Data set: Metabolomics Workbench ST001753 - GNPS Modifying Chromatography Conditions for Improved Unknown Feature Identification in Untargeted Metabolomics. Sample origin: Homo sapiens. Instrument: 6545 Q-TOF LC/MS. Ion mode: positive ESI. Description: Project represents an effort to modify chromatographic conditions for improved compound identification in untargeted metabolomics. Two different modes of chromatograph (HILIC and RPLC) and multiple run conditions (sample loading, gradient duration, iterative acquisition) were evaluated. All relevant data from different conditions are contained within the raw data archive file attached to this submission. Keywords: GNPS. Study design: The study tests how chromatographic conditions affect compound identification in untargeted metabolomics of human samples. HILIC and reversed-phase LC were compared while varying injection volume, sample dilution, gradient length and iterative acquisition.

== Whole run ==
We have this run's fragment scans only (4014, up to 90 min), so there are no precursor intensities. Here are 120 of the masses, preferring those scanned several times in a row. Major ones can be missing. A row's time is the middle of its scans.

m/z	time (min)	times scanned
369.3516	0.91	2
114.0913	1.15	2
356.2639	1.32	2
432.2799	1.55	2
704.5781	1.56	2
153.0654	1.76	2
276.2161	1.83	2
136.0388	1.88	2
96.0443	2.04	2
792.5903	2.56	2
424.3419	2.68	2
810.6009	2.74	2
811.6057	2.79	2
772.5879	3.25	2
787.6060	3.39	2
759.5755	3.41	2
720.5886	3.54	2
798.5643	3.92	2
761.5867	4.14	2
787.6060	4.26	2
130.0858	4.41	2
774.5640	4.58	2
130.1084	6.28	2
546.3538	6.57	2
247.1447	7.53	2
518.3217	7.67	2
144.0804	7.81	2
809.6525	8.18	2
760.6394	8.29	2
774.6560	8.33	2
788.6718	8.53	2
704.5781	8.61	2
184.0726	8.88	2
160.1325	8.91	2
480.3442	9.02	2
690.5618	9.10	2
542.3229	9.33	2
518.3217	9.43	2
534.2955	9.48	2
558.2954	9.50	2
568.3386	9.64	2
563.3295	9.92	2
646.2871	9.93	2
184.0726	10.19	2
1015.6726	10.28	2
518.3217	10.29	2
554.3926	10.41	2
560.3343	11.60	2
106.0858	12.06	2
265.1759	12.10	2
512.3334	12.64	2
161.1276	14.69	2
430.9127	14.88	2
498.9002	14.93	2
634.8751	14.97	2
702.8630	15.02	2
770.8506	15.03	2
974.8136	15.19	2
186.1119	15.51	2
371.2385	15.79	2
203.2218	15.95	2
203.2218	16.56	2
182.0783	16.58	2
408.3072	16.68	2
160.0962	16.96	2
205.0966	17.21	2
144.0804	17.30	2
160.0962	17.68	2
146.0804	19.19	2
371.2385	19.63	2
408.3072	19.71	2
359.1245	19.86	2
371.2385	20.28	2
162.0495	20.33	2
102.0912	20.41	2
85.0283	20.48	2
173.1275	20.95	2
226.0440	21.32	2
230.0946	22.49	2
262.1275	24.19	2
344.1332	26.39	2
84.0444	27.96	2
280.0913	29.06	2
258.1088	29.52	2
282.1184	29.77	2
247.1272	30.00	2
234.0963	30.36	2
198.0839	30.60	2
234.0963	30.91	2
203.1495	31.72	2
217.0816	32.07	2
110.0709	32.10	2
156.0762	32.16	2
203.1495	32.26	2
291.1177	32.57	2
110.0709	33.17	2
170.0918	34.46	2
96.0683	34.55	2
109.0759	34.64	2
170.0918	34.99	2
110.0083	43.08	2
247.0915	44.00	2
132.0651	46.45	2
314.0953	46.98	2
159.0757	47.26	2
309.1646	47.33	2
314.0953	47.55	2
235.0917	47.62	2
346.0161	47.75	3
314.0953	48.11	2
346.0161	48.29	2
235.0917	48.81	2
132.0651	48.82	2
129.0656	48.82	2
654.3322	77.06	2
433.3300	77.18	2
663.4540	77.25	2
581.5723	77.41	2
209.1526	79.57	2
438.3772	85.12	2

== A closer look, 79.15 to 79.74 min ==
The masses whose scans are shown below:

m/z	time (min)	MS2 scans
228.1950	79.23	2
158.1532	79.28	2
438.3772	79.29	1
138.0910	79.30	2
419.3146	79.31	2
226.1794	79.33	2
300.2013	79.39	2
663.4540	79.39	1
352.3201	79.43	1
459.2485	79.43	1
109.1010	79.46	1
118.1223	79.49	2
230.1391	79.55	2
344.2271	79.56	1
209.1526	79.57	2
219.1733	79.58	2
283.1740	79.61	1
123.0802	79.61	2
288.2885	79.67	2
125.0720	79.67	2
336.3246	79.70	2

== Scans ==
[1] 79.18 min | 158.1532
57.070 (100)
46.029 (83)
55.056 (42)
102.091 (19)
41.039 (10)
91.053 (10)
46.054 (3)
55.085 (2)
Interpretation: C9H20NO+; most likely C9H19NO as [M+H]+. No structure assigned. Class: Carboxylic acids and derivatives.

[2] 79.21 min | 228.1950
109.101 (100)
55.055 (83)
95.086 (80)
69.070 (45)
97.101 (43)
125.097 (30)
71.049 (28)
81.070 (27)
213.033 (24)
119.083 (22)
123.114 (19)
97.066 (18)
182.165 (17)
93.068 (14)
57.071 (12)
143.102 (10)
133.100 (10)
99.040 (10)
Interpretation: Assigned product ions: 125.097 C8H13O+, 109.101 C8H13+, 97.101 C7H13+, 95.086 C7H11+, 69.070 C5H9+, 55.055 C4H7+. Composition C13H26NO2+; not identified further.

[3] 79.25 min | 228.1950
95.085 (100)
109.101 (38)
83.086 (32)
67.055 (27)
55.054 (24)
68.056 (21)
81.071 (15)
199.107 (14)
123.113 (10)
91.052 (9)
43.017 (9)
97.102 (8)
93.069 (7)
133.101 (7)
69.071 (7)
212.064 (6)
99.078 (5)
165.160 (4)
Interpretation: Composition C13H26NO2+; not identified further.

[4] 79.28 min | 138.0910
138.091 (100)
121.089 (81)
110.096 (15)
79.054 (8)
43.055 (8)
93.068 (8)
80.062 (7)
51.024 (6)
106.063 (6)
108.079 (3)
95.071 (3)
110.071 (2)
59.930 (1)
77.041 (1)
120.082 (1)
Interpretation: Neutral losses: CO to 110.096. Fragment formulas: 110.096 C7H12N+, 79.054 C6H7+, 43.055 C3H7+. C8H12NO+; most likely C8H11NO as [M+H]+. No structure assigned.
Structure candidates, most likely first:
- 2,4,6-Trimethylpyridine 1-oxide, Cc1cc(C)[n+]([O-])c(C)c1 as [M+H]+: 0.25
- 1-hydroxy-2,4,5-trimethylpyridin-1-ium, Cc1cc(C)[n+](O)cc1C as [M]+: 0.13
- 1-hydroxy-2,3,6-trimethylpyridin-1-ium, Cc1ccc(C)[n+](O)c1C as [M]+: 0.09
- 1-hydroxy-2,3,4-trimethylpyridin-1-ium, Cc1cc[n+](O)c(C)c1C as [M]+: 0.07
- 2,3,5-trimethyl-1-oxidopyridin-1-ium, Cc1cc(C)c(C)[n+]([O-])c1 as [M+H]+: 0.04
- not listed: 0.42

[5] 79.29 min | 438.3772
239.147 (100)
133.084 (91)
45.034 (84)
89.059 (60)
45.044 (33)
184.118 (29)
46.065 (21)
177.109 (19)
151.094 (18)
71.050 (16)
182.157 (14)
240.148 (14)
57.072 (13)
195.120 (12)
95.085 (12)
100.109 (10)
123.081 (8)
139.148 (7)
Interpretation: Low-mass fragments fit 139.148 C10H19+, 95.085 C7H11+, 89.059 C4H9O2+, 46.065 C2H8N+, 45.034 C2H5O+. No formula scored well. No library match.

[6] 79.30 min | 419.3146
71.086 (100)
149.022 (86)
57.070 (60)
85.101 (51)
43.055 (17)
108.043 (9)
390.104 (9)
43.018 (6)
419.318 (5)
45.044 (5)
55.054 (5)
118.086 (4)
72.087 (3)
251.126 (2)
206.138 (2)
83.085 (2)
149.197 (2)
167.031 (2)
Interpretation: Level 2: Bis(3,5,5-trimethylhexyl) phthalate | C26H42O4 | [M+H]+ | CC(CCOC(=O)c1ccccc1C(=O)OCCC(C)CC(C)(C)C)CC(C)(C)C Regioisomers cannot be ruled out by MS2.

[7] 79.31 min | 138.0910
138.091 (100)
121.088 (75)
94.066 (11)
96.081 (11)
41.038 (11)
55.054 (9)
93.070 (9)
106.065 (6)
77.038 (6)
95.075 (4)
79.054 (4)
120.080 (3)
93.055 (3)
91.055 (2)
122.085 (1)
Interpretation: C8H12NO+; most likely C8H11NO as [M+H]+. No structure assigned.
Structure candidates, most likely first:
- 2,4,6-Trimethylpyridine 1-oxide, Cc1cc(C)[n+]([O-])c(C)c1 as [M+H]+: 0.25
- 1-hydroxy-2,4,5-trimethylpyridin-1-ium, Cc1cc(C)[n+](O)cc1C as [M]+: 0.13
- 1-hydroxy-2,3,6-trimethylpyridin-1-ium, Cc1ccc(C)[n+](O)c1C as [M]+: 0.09
- 1-hydroxy-2,3,4-trimethylpyridin-1-ium, Cc1cc[n+](O)c(C)c1C as [M]+: 0.07
- 2,3,5-trimethyl-1-oxidopyridin-1-ium, Cc1cc(C)c(C)[n+]([O-])c1 as [M+H]+: 0.04
- not listed: 0.42

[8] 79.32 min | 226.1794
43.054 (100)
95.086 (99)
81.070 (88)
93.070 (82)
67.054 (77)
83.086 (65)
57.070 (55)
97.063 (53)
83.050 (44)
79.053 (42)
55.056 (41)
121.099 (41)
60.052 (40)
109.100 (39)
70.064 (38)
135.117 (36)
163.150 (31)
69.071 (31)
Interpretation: Composition C13H24NO2+; not identified further.

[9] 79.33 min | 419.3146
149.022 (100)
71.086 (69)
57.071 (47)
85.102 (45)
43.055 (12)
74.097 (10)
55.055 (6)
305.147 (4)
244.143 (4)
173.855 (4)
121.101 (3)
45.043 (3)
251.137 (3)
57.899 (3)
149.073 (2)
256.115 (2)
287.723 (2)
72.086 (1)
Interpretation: Bis(3,5,5-trimethylhexyl) phthalate, C26H42O4, [M+H]+, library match (level 2). SMILES CC(CCOC(=O)c1ccccc1C(=O)OCCC(C)CC(C)(C)C)CC(C)(C)C No standard was run, so an isomer is possible.

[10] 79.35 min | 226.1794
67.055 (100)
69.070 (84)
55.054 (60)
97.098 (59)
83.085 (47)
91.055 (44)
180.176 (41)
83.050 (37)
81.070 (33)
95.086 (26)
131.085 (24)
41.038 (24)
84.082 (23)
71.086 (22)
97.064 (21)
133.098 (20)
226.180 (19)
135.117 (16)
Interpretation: Fragment formulas: 69.070 C5H9+, 67.055 C5H7+. Composition C13H24NO2+; not identified further.

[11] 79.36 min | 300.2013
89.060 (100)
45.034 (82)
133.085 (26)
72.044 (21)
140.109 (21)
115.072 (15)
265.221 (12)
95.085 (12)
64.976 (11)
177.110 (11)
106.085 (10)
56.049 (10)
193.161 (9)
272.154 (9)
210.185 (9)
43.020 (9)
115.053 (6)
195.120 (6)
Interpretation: Composition C12H30NO7+; not identified further.

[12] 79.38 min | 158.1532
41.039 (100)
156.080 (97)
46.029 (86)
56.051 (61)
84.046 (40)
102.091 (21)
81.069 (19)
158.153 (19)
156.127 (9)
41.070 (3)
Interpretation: Composition C9H20NO+; not identified further.

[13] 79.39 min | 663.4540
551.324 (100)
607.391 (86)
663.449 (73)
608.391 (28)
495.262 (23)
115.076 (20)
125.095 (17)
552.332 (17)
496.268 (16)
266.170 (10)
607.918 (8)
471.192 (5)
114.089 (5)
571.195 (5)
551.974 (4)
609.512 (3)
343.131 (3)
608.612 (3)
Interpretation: Neutral losses: C4H8 to 607.391. Peaks explained: 607.391 C38H56O4P+, 551.324 C34H48O4P+, 125.095 C8H13O+. Likely Tris(2,4-di-tert-butylphenyl)phosphate, CC(C)(C)c1ccc(OP(=O)(Oc2ccc(C(C)(C)C)cc2C(C)(C)C)Oc2ccc(C(C)(C)C)cc2C(C)(C)C)c(C(C)(C)C)c1 or a close isomer (C42H63O4P, [M+H]+). Class: Organic phosphoric acids and derivatives.
Structure candidates for C42H63O4P [M+H]+, most likely first:
- Tris(2,4-di-tert-butylphenyl)phosphate, CC(C)(C)c1ccc(OP(=O)(Oc2ccc(C(C)(C)C)cc2C(C)(C)C)Oc2ccc(C(C)(C)C)cc2C(C)(C)C)c(C(C)(C)C)c1: 0.43
- not listed: 0.57

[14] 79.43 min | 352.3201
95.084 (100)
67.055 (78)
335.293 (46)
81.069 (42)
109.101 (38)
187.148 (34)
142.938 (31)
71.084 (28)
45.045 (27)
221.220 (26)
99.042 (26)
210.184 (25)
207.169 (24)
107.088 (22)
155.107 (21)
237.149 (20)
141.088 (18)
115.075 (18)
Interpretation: Composition C22H42NO2+; not identified further.

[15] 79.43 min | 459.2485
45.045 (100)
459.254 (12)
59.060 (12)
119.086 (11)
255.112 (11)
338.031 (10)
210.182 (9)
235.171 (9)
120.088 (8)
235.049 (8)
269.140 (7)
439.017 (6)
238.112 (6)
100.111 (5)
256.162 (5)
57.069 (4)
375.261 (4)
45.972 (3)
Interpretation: Low-mass fragments fit 119.086 C9H11+, 100.111 C6H14N+, 59.060 C2H7N2+. No formula scored well. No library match.

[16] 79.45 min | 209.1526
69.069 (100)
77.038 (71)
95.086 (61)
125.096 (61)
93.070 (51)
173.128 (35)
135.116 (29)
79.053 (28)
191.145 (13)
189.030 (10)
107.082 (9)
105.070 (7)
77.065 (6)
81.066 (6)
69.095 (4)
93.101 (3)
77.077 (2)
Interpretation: Composition C13H21O2+; not identified further.

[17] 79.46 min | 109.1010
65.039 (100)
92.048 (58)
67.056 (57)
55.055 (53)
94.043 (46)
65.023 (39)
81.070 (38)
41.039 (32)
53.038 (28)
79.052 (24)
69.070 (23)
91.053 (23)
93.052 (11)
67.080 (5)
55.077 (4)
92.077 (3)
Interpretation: Neutral losses: C2H4 to 81.070, C4H8 to 53.038, C5H8 to 41.039. Ion formula probably C8H13+. This spectrum alone may not be enough to confirm it.

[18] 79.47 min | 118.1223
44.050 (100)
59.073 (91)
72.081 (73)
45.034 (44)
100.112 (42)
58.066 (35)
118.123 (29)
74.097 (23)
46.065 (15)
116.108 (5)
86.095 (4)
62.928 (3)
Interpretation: Neutral formula C6H15NO ([M+H]+); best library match N,N-Diethylethanolamine, SMILES CCN(CC)CCO.

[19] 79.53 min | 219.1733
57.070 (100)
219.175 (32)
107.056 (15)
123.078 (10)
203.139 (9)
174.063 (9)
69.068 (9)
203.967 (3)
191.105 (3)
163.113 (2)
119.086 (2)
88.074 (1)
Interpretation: Ion formula probably C15H23O+. This spectrum alone may not be enough to confirm it.
Structure candidates for C15H22O [M+H]+, most likely first:
- 3,5-Di-tert-butylbenzaldehyde, CC(C)(C)c1cc(C=O)cc(C(C)(C)C)c1: 0.27
- not listed: 0.73

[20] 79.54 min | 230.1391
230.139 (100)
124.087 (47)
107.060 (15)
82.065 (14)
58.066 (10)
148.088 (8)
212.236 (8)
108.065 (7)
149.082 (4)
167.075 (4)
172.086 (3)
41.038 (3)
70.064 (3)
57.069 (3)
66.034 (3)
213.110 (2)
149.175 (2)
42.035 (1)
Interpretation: Fragments: 124.087 C6H10N3+, 107.060 C6H7N2+, 82.065 C5H8N+. Composition C12H16N5+; not identified further. Class: Diazines.

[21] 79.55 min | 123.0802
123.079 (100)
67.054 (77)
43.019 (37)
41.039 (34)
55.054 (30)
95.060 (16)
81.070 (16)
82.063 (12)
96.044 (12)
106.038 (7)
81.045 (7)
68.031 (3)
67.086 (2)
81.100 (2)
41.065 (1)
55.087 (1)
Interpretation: C8H11O+; most likely C8H10O as [M+H]+. No structure assigned.
Structure candidates for C8H10O [M+H]+, most likely first:
- 2,3-dimethylphenol, Cc1cccc(O)c1C: 0.22
- 3,4-Xylenol, Cc1ccc(O)cc1C: 0.13
- 2,6-Xylenol, Cc1cccc(C)c1O: 0.10
- 2,4-dimethylphenol, Cc1ccc(O)c(C)c1: 0.09
- not listed: 0.46

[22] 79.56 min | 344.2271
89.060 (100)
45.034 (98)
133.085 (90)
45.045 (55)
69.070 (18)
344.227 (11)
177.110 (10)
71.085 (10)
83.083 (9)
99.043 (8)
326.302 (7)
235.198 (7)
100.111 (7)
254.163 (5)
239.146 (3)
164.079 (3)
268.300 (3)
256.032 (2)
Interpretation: Low-mass fragments fit 89.060 C4H9O2+, 71.085 C5H11+, 69.070 C5H9+, 45.034 C2H5O+. No formula scored well. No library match.

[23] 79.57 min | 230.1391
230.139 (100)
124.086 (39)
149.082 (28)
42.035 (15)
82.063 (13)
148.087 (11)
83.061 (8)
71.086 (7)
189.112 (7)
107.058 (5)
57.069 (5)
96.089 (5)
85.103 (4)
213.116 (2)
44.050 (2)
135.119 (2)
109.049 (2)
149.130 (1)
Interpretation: Fragments: 189.112 C10H13N4+, 149.082 C7H9N4+, 148.087 C8H10N3+, 124.086 C6H10N3+, 83.061 C4H7N2+, 57.069 C4H9+. Composition C12H16N5+; not identified further. Class: Diazines.

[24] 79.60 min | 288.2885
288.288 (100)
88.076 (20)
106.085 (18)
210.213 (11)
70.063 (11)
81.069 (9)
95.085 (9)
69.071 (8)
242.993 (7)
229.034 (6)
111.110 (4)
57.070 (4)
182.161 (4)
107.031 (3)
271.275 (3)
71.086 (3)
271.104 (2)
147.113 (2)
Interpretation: Ion formula probably C17H38NO2+.

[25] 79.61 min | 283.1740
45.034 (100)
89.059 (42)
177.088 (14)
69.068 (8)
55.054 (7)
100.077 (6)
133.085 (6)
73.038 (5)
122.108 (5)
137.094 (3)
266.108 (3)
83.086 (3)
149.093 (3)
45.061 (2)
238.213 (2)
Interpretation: Peaks explained: 89.059 C4H9O2+, 45.034 C2H5O+. [M+H]+ of C12H26O7: Hexaethylene glycol, OCCOCCOCCOCCOCCOCCO. Class: Organooxygen compounds.
Structure candidates for C12H26O7 [M+H]+, most likely first:
- Hexaethylene glycol, OCCOCCOCCOCCOCCOCCO: 0.94
- not listed: 0.06

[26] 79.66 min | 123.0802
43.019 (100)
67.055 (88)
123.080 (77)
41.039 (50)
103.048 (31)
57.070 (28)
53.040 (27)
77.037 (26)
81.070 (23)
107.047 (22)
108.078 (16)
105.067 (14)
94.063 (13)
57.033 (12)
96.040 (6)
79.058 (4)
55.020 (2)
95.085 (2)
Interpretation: Assigned product ions: 67.055 C5H7+, 43.019 C2H3O+. Composition C8H11O+; not identified further.

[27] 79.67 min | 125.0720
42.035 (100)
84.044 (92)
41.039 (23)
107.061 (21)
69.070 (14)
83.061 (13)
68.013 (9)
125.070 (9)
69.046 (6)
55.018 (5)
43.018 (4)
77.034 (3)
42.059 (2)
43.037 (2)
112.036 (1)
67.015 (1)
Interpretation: Fragments: 84.044 C4H6NO+, 69.070 C5H9+, 42.035 C2H4N+, 41.039 C3H5+. Composition C6H9N2O+; not identified further.

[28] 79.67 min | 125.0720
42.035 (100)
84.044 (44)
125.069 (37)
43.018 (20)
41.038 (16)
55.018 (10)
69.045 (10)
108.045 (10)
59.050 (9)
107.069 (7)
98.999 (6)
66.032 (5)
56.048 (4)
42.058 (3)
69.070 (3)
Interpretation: Fragment formulas: 84.044 C4H6NO+, 43.018 C2H3O+, 42.035 C2H4N+. Composition C6H9N2O+; not identified further.

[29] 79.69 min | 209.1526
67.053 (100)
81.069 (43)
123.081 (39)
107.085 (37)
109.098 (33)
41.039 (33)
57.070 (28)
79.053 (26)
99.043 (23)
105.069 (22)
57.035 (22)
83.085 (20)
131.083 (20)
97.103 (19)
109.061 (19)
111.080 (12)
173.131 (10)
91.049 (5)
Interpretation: Peaks explained: 81.069 C6H9+, 67.053 C5H7+. Composition C13H21O2+; not identified further.

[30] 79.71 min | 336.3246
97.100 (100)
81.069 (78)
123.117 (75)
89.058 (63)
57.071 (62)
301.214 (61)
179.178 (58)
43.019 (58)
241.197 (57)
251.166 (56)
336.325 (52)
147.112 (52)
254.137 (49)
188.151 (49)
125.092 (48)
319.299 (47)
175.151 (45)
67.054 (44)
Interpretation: Neutral losses: NH3 to 319.299. Ion formula probably C22H42NO+.

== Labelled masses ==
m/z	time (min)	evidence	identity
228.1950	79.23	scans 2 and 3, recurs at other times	C13H26NO2+ (perhaps background, or a peak's tail)
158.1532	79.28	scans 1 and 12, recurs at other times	probably C9H19NO [M+H]+ (perhaps background, or a peak's tail)
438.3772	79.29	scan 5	unassigned
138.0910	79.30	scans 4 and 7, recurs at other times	probably C8H11NO [M+H]+ (perhaps background, or a peak's tail)
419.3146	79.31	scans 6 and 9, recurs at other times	putatively Bis(3,5,5-trimethylhexyl) phthalate or an isomer, C26H42O4 [M+H]+, usually a lab contaminant (perhaps background, or a peak's tail)
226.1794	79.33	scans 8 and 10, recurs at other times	C13H24NO2+ (perhaps background, or a peak's tail)
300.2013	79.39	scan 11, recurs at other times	C12H30NO7+ (perhaps background, or a peak's tail)
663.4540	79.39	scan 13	likely Tris(2,4-di-tert-butylphenyl)phosphate or an isomer, C42H63O4P [M+H]+, usually a lab contaminant
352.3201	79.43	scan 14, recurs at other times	C22H42NO2+ (perhaps background, or a peak's tail)
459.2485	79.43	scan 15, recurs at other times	unassigned (perhaps background, or a peak's tail)
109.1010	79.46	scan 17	tentatively C8H13+
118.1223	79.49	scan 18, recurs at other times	putatively N,N-Diethylethanolamine, C6H15NO [M+H]+, usually a lab contaminant (perhaps background, or a peak's tail)
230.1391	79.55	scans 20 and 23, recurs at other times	C12H16N5+ (perhaps background, or a peak's tail)
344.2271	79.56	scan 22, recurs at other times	unassigned (perhaps background, or a peak's tail)
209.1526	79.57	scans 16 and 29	C13H21O2+
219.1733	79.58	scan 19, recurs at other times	tentatively C15H23O+ (perhaps background, or a peak's tail)
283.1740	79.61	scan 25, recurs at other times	Hexaethylene glycol, C12H26O7 [M+H]+, usually a lab contaminant (perhaps background, or a peak's tail)
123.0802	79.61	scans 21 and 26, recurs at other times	probably C8H10O [M+H]+ (perhaps background, or a peak's tail)
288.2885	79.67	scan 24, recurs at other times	tentatively C17H38NO2+ (perhaps background, or a peak's tail)
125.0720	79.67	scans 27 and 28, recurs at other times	C6H9N2O+ (perhaps background, or a peak's tail)
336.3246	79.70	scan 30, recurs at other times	tentatively C22H42NO+ (perhaps background, or a peak's tail)